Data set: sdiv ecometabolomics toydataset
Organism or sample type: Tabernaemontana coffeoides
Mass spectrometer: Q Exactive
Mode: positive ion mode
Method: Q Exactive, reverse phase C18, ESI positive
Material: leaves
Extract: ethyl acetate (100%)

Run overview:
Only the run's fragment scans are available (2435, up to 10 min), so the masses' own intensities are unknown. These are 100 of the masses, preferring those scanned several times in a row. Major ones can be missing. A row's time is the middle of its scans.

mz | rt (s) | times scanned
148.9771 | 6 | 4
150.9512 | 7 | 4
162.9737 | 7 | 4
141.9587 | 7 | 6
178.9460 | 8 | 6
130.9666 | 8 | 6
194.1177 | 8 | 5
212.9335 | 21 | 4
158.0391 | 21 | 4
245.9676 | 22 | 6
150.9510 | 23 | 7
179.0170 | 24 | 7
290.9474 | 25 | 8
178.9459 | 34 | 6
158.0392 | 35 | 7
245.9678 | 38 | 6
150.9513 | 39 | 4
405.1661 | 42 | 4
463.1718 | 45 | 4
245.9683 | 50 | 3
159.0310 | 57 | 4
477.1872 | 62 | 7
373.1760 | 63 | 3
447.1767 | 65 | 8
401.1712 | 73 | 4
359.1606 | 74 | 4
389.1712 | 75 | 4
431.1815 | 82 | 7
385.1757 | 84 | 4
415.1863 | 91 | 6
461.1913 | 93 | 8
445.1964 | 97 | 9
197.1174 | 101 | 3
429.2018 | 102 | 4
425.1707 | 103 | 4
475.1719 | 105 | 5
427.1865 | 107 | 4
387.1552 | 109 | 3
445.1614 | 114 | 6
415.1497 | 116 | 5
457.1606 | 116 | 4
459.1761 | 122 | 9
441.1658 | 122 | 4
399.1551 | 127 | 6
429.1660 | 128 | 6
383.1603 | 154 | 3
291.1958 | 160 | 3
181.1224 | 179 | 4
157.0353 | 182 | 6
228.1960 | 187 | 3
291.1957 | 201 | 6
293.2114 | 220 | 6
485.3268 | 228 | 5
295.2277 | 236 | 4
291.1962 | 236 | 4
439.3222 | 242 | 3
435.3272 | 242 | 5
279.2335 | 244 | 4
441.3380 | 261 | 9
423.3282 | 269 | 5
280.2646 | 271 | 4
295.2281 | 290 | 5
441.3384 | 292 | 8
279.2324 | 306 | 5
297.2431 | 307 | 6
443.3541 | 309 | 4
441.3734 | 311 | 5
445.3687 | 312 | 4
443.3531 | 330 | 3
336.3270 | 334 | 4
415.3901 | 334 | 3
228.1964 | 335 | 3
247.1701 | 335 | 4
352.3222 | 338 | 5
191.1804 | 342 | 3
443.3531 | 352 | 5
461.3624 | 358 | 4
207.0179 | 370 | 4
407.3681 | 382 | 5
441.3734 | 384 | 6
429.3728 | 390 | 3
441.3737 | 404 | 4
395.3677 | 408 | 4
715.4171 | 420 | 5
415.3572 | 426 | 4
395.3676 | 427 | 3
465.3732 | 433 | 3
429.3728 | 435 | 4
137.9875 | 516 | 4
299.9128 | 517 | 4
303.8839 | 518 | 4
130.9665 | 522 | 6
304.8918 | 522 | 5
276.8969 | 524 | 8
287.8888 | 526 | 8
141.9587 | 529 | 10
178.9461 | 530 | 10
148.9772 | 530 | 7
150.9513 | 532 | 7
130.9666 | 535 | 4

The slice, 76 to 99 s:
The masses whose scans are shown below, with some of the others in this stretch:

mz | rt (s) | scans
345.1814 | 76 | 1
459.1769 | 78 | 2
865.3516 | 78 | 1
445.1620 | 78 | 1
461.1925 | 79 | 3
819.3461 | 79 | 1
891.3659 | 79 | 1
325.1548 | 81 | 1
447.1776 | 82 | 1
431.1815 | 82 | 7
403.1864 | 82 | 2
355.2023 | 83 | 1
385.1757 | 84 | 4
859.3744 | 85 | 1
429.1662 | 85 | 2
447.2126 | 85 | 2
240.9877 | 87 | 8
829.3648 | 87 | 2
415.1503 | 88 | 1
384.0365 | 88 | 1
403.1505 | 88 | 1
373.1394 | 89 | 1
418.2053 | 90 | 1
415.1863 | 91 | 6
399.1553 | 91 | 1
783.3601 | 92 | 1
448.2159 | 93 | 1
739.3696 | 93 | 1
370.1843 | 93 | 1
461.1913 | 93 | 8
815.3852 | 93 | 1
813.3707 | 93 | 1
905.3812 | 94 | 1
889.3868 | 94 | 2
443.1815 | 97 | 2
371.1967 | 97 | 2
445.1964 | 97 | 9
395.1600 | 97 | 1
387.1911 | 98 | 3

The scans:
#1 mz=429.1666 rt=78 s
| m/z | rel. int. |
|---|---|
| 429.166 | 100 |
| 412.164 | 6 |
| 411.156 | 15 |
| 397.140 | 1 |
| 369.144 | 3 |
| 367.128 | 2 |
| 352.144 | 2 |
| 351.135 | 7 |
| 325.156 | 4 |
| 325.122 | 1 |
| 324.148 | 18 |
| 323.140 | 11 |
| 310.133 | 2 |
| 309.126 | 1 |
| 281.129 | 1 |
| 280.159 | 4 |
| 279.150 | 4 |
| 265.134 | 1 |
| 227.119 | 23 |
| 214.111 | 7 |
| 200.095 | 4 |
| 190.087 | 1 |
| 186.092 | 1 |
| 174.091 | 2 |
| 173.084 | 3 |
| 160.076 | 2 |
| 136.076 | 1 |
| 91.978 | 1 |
Best ion formula, uncertain: C22H25N2O7+. Confidence 0.88.
Assigned peaks: m/z 160.076 C10H10NO+; m/z 173.084 C11H11NO+•; m/z 174.091 C11H12NO+; m/z 186.092 C12H12NO+; m/z 190.087 C11H12NO2+; m/z 200.095 C12H12N2O+•; m/z 214.111 C13H14N2O+•; m/z 227.119 C14H15N2O+; m/z 265.134 C17H17N2O+; m/z 279.150 C18H19N2O+; m/z 280.159 C18H20N2O+•; m/z 309.126 C18H17N2O3+; m/z 323.140 C19H19N2O3+; m/z 325.156 C19H21N2O3+; m/z 351.135 C20H19N2O4+ loss of C2H6O3; m/z 367.128 C20H19N2O5+ loss of C2H6O2; m/z 369.144 C20H21N2O5+ loss of C2H4O2; m/z 411.156 C22H23N2O6+ loss of H2O; m/z 412.164 C22H24N2O6+•; m/z 429.166 C22H25N2O7+ (precursor)

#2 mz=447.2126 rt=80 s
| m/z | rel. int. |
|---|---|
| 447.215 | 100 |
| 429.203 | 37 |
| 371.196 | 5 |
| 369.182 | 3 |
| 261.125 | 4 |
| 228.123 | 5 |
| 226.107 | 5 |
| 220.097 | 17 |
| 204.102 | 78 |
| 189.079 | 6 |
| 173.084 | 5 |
C23H31N2O7+; most likely C23H30N2O7 as [M+H]+. No structure assigned. Confidence 0.95.
Assigned peaks: m/z 204.102 C12H14NO2+; m/z 220.097 C12H14NO3+; m/z 226.107 C11H16NO4+; m/z 228.123 C11H18NO4+; m/z 261.125 C14H17N2O3+; m/z 429.203 C23H29N2O6+ loss of H2O; m/z 447.215 C23H31N2O7+ (precursor)

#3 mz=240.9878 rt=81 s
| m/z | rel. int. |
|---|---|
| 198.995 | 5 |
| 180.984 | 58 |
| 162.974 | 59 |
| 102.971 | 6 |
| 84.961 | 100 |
Reads as inorganic or metal-containing ion. Confidence 0.80.

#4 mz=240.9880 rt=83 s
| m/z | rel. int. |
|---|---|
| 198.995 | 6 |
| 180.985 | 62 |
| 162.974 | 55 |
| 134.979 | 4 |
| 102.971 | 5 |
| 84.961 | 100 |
Reads as inorganic or metal-containing ion. Confidence 0.80.

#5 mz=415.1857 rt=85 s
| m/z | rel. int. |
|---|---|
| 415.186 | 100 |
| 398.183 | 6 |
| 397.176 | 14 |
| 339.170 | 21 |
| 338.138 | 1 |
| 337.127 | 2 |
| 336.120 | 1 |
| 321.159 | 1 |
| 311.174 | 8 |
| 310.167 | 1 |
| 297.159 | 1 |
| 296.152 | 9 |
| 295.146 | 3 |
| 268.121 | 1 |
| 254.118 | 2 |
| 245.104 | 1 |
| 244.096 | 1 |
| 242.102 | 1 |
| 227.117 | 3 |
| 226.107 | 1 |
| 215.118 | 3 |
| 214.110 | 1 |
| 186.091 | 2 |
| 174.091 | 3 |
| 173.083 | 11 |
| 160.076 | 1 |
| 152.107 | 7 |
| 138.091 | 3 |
C22H27N2O6+; most likely C22H26N2O6 as [M+H]+. No structure assigned. Confidence 0.84.
Assigned peaks: m/z 138.091 C8H12NO+; m/z 152.107 C9H14NO+; m/z 173.083 C11H11NO+•; m/z 174.091 C11H12NO+; m/z 186.091 C12H12NO+; m/z 215.118 C13H15N2O+; m/z 227.117 C14H15N2O+; m/z 244.096 C14H14NO3+; m/z 254.118 C16H16NO2+; m/z 268.121 C13H18NO5+; m/z 295.146 C18H19N2O2+; m/z 296.152 C15H22NO5+; m/z 310.167 C16H24NO5+; m/z 321.159 C20H21N2O2+ loss of C2H6O4; m/z 338.138 C20H20NO4+ loss of C2H7NO2; m/z 339.170 C20H23N2O3+ loss of C2H4O3; m/z 397.176 C22H25N2O5+ loss of H2O; m/z 398.183 C22H26N2O5+•; m/z 415.186 C22H27N2O6+ (precursor)

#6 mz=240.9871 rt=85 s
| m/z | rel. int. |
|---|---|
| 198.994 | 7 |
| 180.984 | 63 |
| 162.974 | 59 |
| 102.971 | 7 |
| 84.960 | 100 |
Reads as inorganic or metal-containing ion. Confidence 0.80.

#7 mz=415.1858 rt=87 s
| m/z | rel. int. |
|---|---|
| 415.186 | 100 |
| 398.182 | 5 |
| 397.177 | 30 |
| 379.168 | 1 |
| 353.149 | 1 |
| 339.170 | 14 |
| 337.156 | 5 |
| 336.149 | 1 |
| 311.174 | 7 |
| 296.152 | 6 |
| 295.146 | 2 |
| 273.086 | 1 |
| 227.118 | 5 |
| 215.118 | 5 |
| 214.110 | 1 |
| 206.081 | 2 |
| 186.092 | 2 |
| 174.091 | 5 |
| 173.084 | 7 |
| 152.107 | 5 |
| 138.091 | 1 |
C22H27N2O6+; most likely C22H26N2O6 as [M+H]+. No structure assigned. Confidence 0.84.
Assigned peaks: m/z 138.091 C8H12NO+; m/z 152.107 C9H14NO+; m/z 173.084 C11H11NO+•; m/z 174.091 C11H12NO+; m/z 186.092 C12H12NO+; m/z 206.081 C11H12NO3+; m/z 215.118 C13H15N2O+; m/z 227.118 C14H15N2O+; m/z 295.146 C18H19N2O2+; m/z 296.152 C15H22NO5+; m/z 337.156 C20H21N2O3+ loss of C2H6O3; m/z 339.170 C20H23N2O3+ loss of C2H4O3; m/z 397.177 C22H25N2O5+ loss of H2O; m/z 415.186 C22H27N2O6+ (precursor)

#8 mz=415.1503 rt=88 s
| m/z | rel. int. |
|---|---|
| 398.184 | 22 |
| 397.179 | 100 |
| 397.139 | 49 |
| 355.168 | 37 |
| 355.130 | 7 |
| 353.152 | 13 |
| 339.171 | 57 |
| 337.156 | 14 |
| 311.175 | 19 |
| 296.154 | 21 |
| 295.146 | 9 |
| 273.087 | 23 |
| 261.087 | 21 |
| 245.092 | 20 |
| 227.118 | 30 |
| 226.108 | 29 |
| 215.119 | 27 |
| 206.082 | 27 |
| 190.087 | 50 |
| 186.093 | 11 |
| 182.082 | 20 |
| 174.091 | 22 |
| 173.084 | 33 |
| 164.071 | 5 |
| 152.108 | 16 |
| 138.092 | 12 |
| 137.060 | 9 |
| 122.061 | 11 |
Best ion formula, uncertain: C21H23N2O7+. Confidence 0.55.
Assigned peaks: m/z 122.061 C7H8NO+; m/z 137.060 C8H9O2+; m/z 138.092 C8H12NO+; m/z 152.108 C9H14NO+; m/z 164.071 C9H10NO2+; m/z 173.084 C11H11NO+•; m/z 174.091 C11H12NO+; m/z 182.082 C9H12NO3+; m/z 186.093 C12H12NO+; m/z 190.087 C11H12NO2+; m/z 206.082 C11H12NO3+; m/z 215.119 C13H15N2O+; m/z 226.108 C11H16NO4+; m/z 227.118 C14H15N2O+; m/z 245.092 C13H13N2O3+; m/z 261.087 C13H13N2O4+; m/z 273.087 C14H13N2O4+; m/z 295.146 C18H19N2O2+; m/z 296.154 C18H20N2O2+•; m/z 337.156 C20H21N2O3+ loss of CH2O4; m/z 353.152 C20H21N2O4+ loss of CH2O3; m/z 355.130 C19H19N2O5+ loss of C2H4O2; m/z 397.139 C21H21N2O6+ loss of H2O

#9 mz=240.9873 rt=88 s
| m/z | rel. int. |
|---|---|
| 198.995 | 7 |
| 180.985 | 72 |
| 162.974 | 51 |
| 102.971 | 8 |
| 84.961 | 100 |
Reads as inorganic or metal-containing ion. Confidence 0.80.

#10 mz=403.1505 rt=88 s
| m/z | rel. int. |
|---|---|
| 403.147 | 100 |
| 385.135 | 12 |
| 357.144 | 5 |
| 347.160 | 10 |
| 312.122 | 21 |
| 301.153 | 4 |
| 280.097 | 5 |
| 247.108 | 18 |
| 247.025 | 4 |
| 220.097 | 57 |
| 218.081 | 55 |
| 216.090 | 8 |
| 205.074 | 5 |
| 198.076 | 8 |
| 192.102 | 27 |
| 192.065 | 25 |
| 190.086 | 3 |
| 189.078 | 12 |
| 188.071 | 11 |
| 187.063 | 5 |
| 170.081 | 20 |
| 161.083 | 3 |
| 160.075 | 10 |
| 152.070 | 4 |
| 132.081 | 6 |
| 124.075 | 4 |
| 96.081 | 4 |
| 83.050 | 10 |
Tentative formulas, best first: C20H23N2O7+ 0.89. If right, neutral C20H22N2O7, [M+H]+. If C20H23N2O7+: assigned product ions: 357.144 C19H21N2O5+, 347.160 C18H23N2O5+, 280.097 C17H14NO3+, 247.108 C13H15N2O3+, 247.025 C12H7O6+, 220.097 C12H14NO3+, 218.081 C12H12NO3+, 198.076 C9H12NO4+, 192.102 C11H14NO2+, 192.065 C10H10NO3+, 188.071 C11H10NO2+, 170.081 C8H12NO3+, 160.075 C10H10NO+, 152.070 C8H10NO2+, 132.081 C9H10N+, 124.075 C7H10NO+, 96.081 C6H10N+, 83.050 C5H7O+.

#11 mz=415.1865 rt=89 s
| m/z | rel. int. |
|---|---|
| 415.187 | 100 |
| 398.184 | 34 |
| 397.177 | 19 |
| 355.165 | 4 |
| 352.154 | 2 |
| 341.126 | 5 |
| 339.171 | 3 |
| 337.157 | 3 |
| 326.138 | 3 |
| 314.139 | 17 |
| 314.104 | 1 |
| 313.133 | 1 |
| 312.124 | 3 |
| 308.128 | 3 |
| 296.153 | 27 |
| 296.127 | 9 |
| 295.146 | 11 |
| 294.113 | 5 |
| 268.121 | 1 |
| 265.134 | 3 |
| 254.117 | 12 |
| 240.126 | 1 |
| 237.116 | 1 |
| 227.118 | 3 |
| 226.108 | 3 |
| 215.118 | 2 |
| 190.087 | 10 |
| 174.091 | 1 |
C22H27N2O6+; most likely C22H26N2O6 as [M+H]+. No structure assigned. Confidence 0.96.
Ranked candidates for C22H26N2O6 [M+H]+: 0.08 COC(=O)C1(O)CC23CCC[N+]4([O-])CCC5(c6ccc7c(c6NC15CC2)OCO7)C34; 0.05 COC(=O)C1(O)CC2(C(C)=O)CCC[N+]3([O-])CCc4c(n1c1cc(OC)ccc41)C23 (in silico); 0.87 something else
Assigned peaks: m/z 174.091 C11H12NO+; m/z 190.087 C11H12NO2+; m/z 215.118 C13H15N2O+; m/z 226.108 C11H16NO4+; m/z 227.118 C14H15N2O+; m/z 254.117 C16H16NO2+; m/z 265.134 C17H17N2O+; m/z 268.121 C13H18NO5+; m/z 294.113 C18H16NO3+; m/z 295.146 C18H19N2O2+; m/z 296.127 C15H20O6+•; m/z 308.128 C19H18NO3+; m/z 312.124 C18H18NO4+; m/z 314.139 C18H20NO4+; m/z 326.138 C19H20NO4+ loss of C3H7NO2; m/z 337.157 C20H21N2O3+ loss of C2H6O3; m/z 339.171 C20H23N2O3+ loss of C2H4O3; m/z 341.126 C19H19NO5+•; m/z 352.154 C21H22NO4+ loss of CH5NO2; m/z 355.165 C20H23N2O4+ loss of C2H4O2; m/z 397.177 C22H25N2O5+ loss of H2O; m/z 398.184 C22H26N2O5+•; m/z 415.187 C22H27N2O6+ (precursor)

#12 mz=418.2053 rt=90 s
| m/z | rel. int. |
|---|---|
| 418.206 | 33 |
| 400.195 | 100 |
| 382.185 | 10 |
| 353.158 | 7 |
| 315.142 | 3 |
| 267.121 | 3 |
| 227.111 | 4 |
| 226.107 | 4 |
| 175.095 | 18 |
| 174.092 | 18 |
Neutral losses: H2O to 400.195.

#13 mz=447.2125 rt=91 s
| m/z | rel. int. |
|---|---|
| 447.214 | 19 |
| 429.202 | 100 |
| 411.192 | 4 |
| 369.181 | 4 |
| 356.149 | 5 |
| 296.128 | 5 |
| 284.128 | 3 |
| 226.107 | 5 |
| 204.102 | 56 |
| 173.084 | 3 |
C23H31N2O7+; most likely C23H30N2O7 as [M+H]+. No structure assigned. Confidence 0.98.
Assigned peaks: m/z 204.102 C12H14NO2+; m/z 226.107 C11H16NO4+; m/z 296.128 C18H18NO3+; m/z 356.149 C20H22NO5+ loss of C3H9NO2; m/z 369.181 C21H25N2O4+ loss of C2H6O3; m/z 429.202 C23H29N2O6+ loss of H2O; m/z 447.214 C23H31N2O7+ (precursor)

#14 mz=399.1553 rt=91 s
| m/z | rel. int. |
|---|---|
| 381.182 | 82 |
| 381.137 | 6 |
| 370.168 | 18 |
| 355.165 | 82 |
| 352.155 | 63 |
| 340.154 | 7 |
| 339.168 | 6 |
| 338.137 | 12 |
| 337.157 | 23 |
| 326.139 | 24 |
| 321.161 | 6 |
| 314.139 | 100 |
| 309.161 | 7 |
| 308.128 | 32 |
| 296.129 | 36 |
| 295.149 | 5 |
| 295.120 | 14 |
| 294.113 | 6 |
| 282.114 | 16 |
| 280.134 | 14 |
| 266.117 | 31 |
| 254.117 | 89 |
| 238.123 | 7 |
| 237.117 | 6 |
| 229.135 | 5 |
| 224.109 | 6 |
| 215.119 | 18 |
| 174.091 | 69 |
Neutral losses: CO2 to 355.165. Tentative formulas, best first: C21H23N2O6+ 0.41.

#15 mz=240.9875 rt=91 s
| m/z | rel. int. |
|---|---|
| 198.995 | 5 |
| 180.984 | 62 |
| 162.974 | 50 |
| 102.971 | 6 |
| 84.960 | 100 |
Reads as inorganic or metal-containing ion. Confidence 0.80.

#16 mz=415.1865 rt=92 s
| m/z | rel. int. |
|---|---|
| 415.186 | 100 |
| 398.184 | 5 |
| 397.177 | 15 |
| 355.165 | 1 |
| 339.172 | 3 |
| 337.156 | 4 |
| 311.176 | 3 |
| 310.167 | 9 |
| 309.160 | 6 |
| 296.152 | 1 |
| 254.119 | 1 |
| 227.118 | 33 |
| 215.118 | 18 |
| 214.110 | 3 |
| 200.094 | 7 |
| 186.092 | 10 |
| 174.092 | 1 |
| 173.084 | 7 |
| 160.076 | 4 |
C22H27N2O6+; most likely C22H26N2O6 as [M+H]+. No structure assigned. Confidence 0.84.
Ranked candidates for C22H26N2O6 [M+H]+: 0.15 COC(=O)C1(O)CC23CCC[N+]4([O-])CCC5(c6ccc7c(c6NC15CC2)OCO7)C34; 0.85 something else
Assigned peaks: m/z 160.076 C10H10NO+; m/z 173.084 C11H11NO+•; m/z 186.092 C12H12NO+; m/z 200.094 C9H14NO4+; m/z 214.110 C13H14N2O+•; m/z 215.118 C13H15N2O+; m/z 227.118 C14H15N2O+; m/z 296.152 C15H22NO5+; m/z 309.160 C19H21N2O2+; m/z 310.167 C16H24NO5+; m/z 311.176 C19H23N2O2+; m/z 337.156 C20H21N2O3+ loss of C2H6O3; m/z 339.172 C20H23N2O3+ loss of C2H4O3; m/z 355.165 C20H23N2O4+ loss of C2H4O2; m/z 397.177 C22H25N2O5+ loss of H2O; m/z 398.184 C22H26N2O5+•; m/z 415.186 C22H27N2O6+ (precursor)

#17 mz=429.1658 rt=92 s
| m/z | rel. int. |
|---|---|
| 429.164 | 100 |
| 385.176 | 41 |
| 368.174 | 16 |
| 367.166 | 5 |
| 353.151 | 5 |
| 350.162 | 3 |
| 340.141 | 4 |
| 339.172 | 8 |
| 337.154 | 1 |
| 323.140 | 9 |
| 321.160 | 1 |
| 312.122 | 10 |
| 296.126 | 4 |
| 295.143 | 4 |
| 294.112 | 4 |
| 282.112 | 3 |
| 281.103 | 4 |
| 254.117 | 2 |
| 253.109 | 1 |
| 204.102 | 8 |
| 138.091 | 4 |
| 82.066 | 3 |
Neutral losses: CO2 to 385.176. Small ions: 82.066 C5H8N+. Tentative formulas, best first: C22H25N2O7+ 0.30.

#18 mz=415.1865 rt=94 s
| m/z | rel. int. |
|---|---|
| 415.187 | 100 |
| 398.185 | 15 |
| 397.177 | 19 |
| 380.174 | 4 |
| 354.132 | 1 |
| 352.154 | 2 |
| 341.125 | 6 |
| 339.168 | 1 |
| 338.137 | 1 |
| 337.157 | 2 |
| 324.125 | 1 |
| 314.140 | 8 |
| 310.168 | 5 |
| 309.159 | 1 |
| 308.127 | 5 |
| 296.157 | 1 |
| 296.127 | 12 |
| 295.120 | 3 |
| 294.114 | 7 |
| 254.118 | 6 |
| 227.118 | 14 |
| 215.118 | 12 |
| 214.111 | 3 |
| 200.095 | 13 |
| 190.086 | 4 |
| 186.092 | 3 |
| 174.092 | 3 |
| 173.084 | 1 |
C22H27N2O6+; most likely C22H26N2O6 as [M+H]+. No structure assigned. Confidence 0.92.
Assigned peaks: m/z 174.092 C11H12NO+; m/z 186.092 C12H12NO+; m/z 190.086 C11H12NO2+; m/z 200.095 C12H12N2O+•; m/z 214.111 C13H14N2O+•; m/z 215.118 C13H15N2O+; m/z 227.118 C14H15N2O+; m/z 254.118 C16H16NO2+; m/z 294.114 C18H16NO3+; m/z 296.127 C15H20O6+•; m/z 308.127 C16H20O6+•; m/z 314.140 C18H20NO4+; m/z 324.125 C19H18NO4+ loss of C3H9NO2; m/z 337.157 C20H21N2O3+ loss of C2H6O3; m/z 341.125 C19H19NO5+•; m/z 352.154 C21H22NO4+ loss of CH5NO2; m/z 380.174 C22H24N2O4+•; m/z 397.177 C22H25N2O5+ loss of H2O; m/z 398.185 C22H26N2O5+•; m/z 415.187 C22H27N2O6+ (precursor)

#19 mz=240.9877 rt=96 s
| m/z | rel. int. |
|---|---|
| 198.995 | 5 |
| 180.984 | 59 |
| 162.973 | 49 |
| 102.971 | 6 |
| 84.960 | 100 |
Reads as inorganic or metal-containing ion. Confidence 0.80.

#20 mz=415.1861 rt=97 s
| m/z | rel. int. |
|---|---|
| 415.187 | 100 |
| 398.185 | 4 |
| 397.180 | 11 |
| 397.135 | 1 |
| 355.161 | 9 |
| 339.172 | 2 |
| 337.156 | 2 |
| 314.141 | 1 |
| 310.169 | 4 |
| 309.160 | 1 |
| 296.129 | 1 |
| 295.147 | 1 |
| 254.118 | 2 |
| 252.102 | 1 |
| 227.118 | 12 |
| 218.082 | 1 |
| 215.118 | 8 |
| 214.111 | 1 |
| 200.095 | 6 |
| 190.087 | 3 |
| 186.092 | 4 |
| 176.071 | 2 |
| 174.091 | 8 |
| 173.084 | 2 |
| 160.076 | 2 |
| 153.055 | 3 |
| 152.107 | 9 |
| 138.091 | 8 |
C22H27N2O6+; most likely C22H26N2O6 as [M+H]+. No structure assigned. Confidence 0.81.
Ranked candidates for C22H26N2O6 [M+H]+: 0.15 COC(=O)C1(O)CC23CCC[N+]4([O-])CCC5(c6ccc7c(c6NC15CC2)OCO7)C34; 0.85 something else
Assigned peaks: m/z 138.091 C8H12NO+; m/z 152.107 C9H14NO+; m/z 153.055 C8H9O3+; m/z 160.076 C10H10NO+; m/z 173.084 C11H11NO+•; m/z 174.091 C11H12NO+; m/z 176.071 C10H10NO2+; m/z 186.092 C12H12NO+; m/z 190.087 C11H12NO2+; m/z 200.095 C12H12N2O+•; m/z 214.111 C13H14N2O+•; m/z 215.118 C13H15N2O+; m/z 218.082 C12H12NO3+; m/z 227.118 C14H15N2O+; m/z 252.102 C16H14NO2+; m/z 254.118 C16H16NO2+; m/z 295.147 C18H19N2O2+; m/z 296.129 C18H18NO3+; m/z 309.160 C19H21N2O2+; m/z 310.169 C19H22N2O2+•; m/z 314.141 C18H20NO4+; m/z 337.156 C20H21N2O3+ loss of C2H6O3; m/z 339.172 C20H23N2O3+ loss of C2H4O3; m/z 397.180 C22H25N2O5+ loss of H2O; m/z 415.187 C22H27N2O6+ (precursor)

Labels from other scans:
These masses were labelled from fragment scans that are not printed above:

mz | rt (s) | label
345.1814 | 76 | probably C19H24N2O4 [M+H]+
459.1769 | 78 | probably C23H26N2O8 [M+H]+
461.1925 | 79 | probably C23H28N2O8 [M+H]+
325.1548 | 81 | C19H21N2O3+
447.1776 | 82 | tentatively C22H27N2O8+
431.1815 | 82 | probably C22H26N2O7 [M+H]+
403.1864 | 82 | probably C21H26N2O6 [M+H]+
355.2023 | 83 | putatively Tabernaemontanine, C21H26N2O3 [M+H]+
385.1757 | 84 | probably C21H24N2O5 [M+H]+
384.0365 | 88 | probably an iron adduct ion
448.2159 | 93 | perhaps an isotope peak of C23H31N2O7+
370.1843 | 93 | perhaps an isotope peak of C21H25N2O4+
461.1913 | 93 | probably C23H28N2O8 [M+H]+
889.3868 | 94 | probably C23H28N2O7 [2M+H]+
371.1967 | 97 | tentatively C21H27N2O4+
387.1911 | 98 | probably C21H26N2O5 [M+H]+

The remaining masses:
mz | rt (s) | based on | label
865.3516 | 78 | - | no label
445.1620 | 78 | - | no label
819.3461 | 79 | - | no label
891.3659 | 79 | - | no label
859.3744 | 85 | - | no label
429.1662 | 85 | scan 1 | tentatively C22H25N2O7+
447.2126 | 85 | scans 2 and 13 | probably C23H30N2O7 [M+H]+
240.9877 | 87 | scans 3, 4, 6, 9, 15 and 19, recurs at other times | probably an inorganic or metal-containing ion (perhaps background, or a peak's tail)
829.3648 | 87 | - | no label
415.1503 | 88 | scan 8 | tentatively C21H23N2O7+
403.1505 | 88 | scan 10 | no label
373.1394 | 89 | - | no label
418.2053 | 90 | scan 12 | no label
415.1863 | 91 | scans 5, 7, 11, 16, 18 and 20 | probably C22H26N2O6 [M+H]+
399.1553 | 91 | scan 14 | no label
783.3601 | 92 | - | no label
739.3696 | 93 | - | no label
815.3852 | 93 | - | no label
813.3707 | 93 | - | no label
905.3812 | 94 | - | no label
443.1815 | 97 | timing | probably [M+H-H2O]+ of the molecule that gives 461.1913 (C23H28N2O8)
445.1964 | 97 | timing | probably [M+H]+ of the molecule that gives 889.3868 (C23H28N2O7)
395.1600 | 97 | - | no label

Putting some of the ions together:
- At 93 s, 2 masses probably come from one molecule, C23H28N2O8: 461.1913 [M+H]+ and 443.1815 [M+H-H2O]+.
- At 94 s, 2 masses probably come from one molecule, C23H28N2O7: 889.3868 [2M+H]+ and 445.1964 [M+H]+.